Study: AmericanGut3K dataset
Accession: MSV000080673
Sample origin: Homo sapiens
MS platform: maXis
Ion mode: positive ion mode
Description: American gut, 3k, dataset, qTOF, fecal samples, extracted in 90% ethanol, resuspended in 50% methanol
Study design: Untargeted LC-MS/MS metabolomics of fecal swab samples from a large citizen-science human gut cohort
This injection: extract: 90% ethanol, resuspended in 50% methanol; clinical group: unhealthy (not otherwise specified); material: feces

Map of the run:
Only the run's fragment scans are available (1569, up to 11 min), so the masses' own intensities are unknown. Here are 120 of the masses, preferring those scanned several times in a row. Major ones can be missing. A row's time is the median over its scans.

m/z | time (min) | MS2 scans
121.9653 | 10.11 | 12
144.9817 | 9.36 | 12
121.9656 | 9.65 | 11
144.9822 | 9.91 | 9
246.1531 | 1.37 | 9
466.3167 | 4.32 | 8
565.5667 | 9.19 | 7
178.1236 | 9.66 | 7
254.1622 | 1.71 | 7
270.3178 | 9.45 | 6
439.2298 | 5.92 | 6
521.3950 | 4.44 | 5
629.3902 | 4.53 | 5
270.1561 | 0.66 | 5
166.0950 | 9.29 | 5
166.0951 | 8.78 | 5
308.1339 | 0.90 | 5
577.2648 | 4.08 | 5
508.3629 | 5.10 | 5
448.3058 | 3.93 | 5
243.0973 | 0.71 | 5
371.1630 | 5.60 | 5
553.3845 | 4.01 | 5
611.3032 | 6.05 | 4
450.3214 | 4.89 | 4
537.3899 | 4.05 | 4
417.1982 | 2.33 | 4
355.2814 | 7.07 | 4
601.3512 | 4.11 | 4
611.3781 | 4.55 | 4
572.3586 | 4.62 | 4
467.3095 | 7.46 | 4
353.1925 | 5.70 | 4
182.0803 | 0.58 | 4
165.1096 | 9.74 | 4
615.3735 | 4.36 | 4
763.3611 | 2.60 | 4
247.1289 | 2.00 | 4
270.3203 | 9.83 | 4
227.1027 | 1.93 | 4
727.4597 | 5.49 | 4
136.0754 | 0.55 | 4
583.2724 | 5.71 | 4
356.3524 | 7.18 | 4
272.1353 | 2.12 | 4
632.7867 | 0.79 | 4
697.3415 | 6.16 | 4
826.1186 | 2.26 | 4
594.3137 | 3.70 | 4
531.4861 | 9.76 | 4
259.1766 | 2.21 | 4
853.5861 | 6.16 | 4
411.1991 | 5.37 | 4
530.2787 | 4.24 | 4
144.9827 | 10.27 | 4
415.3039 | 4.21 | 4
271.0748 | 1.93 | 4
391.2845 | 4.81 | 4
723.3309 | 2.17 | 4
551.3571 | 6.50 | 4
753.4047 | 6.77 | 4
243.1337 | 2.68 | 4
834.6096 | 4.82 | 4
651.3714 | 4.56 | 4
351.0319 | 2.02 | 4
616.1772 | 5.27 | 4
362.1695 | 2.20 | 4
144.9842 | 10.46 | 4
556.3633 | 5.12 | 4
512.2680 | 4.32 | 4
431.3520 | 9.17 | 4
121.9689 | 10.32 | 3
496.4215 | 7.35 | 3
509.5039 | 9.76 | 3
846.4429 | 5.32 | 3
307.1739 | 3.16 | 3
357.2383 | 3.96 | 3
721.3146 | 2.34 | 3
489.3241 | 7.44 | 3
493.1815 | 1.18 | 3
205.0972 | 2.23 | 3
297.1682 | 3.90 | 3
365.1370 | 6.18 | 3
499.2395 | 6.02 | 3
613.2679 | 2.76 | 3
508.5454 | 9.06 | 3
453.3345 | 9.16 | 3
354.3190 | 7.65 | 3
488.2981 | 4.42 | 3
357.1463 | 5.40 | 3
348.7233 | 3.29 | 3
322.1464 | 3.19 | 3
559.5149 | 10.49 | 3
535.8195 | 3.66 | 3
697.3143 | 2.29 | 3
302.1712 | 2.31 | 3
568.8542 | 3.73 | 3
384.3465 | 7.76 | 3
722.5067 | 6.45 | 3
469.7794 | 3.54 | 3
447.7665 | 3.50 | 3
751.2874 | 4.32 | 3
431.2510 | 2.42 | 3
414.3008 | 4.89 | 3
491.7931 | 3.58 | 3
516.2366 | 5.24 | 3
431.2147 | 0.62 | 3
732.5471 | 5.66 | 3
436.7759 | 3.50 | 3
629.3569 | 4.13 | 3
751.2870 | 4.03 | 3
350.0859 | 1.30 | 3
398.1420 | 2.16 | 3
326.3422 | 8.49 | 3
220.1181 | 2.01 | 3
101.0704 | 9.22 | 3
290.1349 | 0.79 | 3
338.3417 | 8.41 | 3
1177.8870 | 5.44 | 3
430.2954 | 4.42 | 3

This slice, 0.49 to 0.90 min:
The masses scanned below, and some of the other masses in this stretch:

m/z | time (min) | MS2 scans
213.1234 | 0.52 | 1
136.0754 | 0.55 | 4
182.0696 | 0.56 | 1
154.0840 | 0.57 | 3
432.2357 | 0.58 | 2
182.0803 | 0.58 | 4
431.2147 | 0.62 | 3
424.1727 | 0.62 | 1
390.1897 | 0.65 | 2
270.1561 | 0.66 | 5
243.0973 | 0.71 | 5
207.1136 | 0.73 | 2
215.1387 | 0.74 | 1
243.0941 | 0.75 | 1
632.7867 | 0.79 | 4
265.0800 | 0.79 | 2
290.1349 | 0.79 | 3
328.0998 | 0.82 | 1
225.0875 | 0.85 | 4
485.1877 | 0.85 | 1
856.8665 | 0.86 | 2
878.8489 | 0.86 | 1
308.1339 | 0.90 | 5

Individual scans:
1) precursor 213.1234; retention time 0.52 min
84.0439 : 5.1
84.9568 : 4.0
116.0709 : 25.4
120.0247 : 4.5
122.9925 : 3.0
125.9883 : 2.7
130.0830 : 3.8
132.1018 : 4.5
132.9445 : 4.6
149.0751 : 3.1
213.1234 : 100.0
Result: Ion C10H17N2O3+, likely [M+H]+ of C10H16N2O3; structure open. Class: Carboxylic acids and derivatives.
Peaks:
213.1234 precursor
132.1018 C6H14NO2+ (loss of C4H3NO)
116.0709 C5H10NO2+ (loss of C5H7NO)
84.0439 C4H6NO+ (loss of C6H11NO2)

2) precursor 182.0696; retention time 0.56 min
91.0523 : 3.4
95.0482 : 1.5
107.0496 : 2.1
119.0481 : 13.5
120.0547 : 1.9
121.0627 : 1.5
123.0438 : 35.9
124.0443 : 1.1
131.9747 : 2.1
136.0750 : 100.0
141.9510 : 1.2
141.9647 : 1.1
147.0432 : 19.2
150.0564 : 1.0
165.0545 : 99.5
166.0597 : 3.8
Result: By mass alone: 136.0750 C8H10NO+, 123.0438 C7H7O2+. No confident formula. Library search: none.

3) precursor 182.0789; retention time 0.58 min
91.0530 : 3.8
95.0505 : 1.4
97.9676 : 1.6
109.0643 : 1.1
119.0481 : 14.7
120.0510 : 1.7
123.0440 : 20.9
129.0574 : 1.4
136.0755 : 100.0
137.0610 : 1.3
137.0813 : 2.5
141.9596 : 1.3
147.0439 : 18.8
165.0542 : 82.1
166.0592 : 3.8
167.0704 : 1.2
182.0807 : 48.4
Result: Tentative composition C7H13NNaO3+. This scan alone may not settle the call.

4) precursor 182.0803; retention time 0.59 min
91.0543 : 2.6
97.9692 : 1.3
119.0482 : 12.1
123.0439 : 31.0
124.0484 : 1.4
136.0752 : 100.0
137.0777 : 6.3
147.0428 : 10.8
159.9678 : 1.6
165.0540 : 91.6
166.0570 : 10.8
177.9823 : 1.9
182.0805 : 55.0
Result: Precursor loses NH3 to 165.0540, H2O + NH3 to 147.0428, CH2O2 to 136.0752. By mass alone: 136.0752 C8H10NO+, 123.0439 C7H7O2+. No confident formula. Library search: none.

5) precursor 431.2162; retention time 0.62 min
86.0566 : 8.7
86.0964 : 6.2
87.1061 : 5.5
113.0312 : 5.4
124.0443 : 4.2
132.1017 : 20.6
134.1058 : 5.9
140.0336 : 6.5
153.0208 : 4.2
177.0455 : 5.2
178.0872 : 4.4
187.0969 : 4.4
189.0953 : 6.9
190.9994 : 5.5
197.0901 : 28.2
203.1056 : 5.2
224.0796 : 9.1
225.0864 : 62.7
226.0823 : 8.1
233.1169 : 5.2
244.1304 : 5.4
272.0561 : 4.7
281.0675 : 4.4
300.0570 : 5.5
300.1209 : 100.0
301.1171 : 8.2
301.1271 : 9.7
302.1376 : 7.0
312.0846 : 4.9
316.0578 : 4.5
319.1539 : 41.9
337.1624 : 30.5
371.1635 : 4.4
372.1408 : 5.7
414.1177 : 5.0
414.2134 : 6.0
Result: By mass alone: 140.0336 C6H6NO3+, 132.1017 C6H14NO2+, 86.0964 C5H12N+. No confident formula. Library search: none.

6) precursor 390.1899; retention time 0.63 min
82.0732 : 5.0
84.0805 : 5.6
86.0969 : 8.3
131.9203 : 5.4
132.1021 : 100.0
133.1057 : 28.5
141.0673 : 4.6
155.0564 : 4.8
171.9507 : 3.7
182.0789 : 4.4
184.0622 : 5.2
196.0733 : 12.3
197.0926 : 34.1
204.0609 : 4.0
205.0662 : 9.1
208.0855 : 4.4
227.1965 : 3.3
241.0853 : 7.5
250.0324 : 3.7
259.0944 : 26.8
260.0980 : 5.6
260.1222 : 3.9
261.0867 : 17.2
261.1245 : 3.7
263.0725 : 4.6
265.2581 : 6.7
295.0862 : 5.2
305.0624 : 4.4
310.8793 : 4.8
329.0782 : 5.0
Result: By mass alone: 132.1021 C6H14NO2+, 84.0805 C5H10N+. No confident formula. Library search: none.

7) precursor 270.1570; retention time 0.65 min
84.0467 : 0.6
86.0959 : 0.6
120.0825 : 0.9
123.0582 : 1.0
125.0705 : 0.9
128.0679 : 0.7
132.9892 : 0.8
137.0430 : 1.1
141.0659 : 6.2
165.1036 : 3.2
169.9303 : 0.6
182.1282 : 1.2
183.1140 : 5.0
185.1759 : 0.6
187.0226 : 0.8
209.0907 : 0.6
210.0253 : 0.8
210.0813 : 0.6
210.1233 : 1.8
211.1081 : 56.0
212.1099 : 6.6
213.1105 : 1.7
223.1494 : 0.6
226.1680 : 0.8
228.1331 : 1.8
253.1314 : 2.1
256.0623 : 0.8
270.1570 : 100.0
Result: Ion C11H20N5O3+, likely [M+H]+ of C11H19N5O3; structure open. This scan alone may not settle the call.
Peaks:
270.1570 precursor
211.1081 C10H15N2O3+ (loss of CH5N3)
141.0659 C6H9N2O2+ (loss of C5H11N3O)

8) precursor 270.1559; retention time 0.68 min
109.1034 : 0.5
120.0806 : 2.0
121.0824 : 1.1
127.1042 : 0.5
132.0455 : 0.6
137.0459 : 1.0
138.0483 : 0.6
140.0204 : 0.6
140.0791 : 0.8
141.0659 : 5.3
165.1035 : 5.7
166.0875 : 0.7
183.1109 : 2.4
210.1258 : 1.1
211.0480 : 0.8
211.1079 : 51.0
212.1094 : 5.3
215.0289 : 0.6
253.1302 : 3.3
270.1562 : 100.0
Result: Ion C11H20N5O3+, likely [M+H]+ of C11H19N5O3; structure open. This scan alone may not settle the call.
Peaks:
270.1562 precursor
211.1079 C10H15N2O3+ (loss of CH5N3)
141.0659 C6H9N2O2+ (loss of C5H11N3O)

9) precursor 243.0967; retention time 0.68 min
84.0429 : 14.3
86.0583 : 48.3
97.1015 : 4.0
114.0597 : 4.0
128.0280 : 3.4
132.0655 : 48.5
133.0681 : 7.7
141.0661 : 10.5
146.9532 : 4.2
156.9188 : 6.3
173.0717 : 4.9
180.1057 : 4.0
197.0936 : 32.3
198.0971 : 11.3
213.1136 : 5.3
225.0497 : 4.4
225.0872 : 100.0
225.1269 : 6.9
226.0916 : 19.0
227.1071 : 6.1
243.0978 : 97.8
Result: Tentative composition C10H15N2O5+. This scan alone may not settle the call.
Possible structures for C10H14N2O5 [M+H]+ (probability):
Thymidine, Cc1cn(C2CC(O)C(CO)O2)c(=O)[nH]c1=O 0.13
not listed 0.87
Peaks:
243.0978 precursor
225.0872 C10H13N2O4+ (loss of H2O)
141.0661 C6H9N2O2+ (loss of C4H6O3)
132.0655 C5H10NO3+ (loss of C5H5NO2)

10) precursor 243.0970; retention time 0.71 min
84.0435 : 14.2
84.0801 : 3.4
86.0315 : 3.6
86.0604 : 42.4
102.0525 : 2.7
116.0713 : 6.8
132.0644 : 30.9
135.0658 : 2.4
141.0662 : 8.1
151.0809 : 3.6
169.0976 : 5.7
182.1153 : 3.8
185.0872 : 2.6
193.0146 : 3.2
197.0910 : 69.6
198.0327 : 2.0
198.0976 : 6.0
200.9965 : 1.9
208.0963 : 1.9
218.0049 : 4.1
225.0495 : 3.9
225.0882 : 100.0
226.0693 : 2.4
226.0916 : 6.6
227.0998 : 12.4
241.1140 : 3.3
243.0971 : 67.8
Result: Ion C10H15N2O5+, likely [M+H]+ of C10H14N2O5; structure open. This scan alone may not settle the call.
Possible structures for C10H14N2O5 [M+H]+ (probability):
Thymidine, Cc1cn(C2CC(O)C(CO)O2)c(=O)[nH]c1=O 0.25
not listed 0.75
Peaks:
243.0971 precursor
197.0910 C9H13N2O3+ (loss of CH2O2)
169.0976 C8H13N2O2+ (loss of C2H2O3)
141.0662 C6H9N2O2+ (loss of C4H6O3)
132.0644 C5H10NO3+ (loss of C5H5NO2)
116.0713 C5H10NO2+ (loss of C5H5NO3)
86.0604 C4H8NO+ (loss of C6H7NO4)
84.0435 C4H6NO+ (loss of C6H9NO4)

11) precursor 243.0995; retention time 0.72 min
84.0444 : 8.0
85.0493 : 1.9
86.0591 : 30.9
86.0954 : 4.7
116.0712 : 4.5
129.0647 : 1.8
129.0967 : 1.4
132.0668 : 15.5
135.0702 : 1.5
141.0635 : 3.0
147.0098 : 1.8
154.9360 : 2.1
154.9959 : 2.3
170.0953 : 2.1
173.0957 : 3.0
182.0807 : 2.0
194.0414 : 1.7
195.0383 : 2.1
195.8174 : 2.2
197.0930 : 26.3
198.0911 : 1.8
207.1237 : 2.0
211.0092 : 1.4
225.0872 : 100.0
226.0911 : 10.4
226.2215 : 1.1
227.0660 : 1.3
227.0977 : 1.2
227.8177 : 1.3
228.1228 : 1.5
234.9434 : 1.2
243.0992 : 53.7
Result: Precursor loses H2O to 225.0872, CH2O2 to 197.0930. By mass alone: 84.0444 C4H6NO+. No confident formula. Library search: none.

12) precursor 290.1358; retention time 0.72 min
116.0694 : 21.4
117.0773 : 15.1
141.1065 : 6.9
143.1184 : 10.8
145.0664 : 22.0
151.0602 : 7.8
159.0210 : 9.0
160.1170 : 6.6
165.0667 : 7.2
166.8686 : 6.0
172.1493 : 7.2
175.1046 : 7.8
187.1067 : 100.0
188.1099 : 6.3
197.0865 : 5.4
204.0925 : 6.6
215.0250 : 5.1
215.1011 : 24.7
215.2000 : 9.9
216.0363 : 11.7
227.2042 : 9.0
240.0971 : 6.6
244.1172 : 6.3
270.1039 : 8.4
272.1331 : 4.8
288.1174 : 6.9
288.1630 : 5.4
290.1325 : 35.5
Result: Tentative composition C11H20N3O6+. This scan alone may not settle the call.
Possible structures for C11H19N3O6 [M+H]+ (probability):
Asp-Gly-Val, CC(C)C(NC(=O)CNC(=O)C(N)CC(=O)O)C(=O)O 0.26
not listed 0.74
Peaks:
290.1325 precursor
240.0971 C10H14N3O4+
216.0363 C7H8N2O6+•
187.1067 C8H15N2O3+ (loss of C3H5NO3)
151.0602 C5H11O5+ (loss of C6H9N3O)
143.1184 C7H15N2O+ (loss of C4H5NO5)

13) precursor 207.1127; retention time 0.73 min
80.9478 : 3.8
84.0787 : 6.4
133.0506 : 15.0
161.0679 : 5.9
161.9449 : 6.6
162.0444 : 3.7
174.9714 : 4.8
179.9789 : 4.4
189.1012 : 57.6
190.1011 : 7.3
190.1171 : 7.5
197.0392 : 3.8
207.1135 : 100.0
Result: Ion C11H15N2O2+, likely [M+H]+ of C11H14N2O2; structure open.
Peaks:
207.1135 precursor
189.1012 C11H13N2O+ (loss of H2O)

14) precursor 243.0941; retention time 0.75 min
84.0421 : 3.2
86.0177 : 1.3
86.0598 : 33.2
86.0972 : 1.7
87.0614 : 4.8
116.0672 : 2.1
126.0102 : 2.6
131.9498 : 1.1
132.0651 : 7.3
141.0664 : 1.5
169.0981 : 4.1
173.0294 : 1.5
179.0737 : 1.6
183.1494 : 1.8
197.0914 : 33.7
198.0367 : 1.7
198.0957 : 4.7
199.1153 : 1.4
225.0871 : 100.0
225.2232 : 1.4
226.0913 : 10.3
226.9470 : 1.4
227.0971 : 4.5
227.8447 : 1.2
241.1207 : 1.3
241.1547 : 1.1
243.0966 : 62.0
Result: By mass alone: 132.0651 C5H10NO3+, 86.0598 C4H8NO+. No confident formula. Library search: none.

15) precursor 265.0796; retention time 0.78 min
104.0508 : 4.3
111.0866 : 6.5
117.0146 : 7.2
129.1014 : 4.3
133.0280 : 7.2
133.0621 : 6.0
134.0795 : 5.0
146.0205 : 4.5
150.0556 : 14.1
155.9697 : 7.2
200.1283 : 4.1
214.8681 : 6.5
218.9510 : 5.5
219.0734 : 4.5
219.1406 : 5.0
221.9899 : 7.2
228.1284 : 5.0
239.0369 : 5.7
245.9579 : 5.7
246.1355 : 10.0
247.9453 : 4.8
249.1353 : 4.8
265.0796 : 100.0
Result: Composition C10H14N2NaO5+; not identified further. This scan alone may not settle the call.

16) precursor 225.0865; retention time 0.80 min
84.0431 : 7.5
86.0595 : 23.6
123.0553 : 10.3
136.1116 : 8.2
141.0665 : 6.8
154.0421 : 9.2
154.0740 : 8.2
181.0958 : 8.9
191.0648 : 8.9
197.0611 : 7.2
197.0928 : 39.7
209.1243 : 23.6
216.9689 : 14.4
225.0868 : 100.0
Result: Tentative composition C10H13N2O4+. This spectrum alone may not be enough to confirm it.

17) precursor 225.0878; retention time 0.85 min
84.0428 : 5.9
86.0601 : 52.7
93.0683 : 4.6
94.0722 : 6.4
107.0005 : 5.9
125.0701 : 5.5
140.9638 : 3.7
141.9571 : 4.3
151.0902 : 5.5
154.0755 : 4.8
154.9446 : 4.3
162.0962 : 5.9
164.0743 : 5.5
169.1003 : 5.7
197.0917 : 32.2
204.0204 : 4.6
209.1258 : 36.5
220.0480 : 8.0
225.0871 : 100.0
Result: Precursor loses CO to 197.0917. By mass alone: 86.0601 C4H8NO+. No confident formula. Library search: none.

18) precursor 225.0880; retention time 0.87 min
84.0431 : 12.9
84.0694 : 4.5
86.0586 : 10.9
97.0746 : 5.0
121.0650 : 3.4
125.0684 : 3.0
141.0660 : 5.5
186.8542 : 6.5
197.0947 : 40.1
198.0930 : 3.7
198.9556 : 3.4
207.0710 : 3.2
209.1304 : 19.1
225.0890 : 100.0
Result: Precursor loses C2H8NO4P to 84.0694. By mass alone: 141.0660 C6H9N2O2+, 121.0650 C8H9O+. No confident formula. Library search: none.

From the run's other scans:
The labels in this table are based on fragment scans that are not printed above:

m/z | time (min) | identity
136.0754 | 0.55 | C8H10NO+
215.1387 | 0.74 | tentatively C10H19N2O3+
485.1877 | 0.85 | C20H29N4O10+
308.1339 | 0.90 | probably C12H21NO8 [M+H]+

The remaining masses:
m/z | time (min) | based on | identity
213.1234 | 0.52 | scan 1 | probably C10H16N2O3 [M+H]+
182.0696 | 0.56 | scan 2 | unlabelled
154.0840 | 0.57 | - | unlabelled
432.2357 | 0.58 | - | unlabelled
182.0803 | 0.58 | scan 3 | tentatively C7H13NNaO3+
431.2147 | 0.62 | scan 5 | unlabelled
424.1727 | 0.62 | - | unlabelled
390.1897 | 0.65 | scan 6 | unlabelled
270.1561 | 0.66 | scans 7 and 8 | probably C11H19N5O3 [M+H]+
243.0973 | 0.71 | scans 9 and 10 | probably C10H14N2O5 [M+H]+
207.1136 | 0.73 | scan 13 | probably C11H14N2O2 [M+H]+
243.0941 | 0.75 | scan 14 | unlabelled
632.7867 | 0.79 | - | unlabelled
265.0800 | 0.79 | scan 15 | probably C10H14N2NaO5+
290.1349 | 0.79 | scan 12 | tentatively C11H20N3O6+
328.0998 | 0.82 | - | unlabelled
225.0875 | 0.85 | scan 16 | tentatively C10H13N2O4+
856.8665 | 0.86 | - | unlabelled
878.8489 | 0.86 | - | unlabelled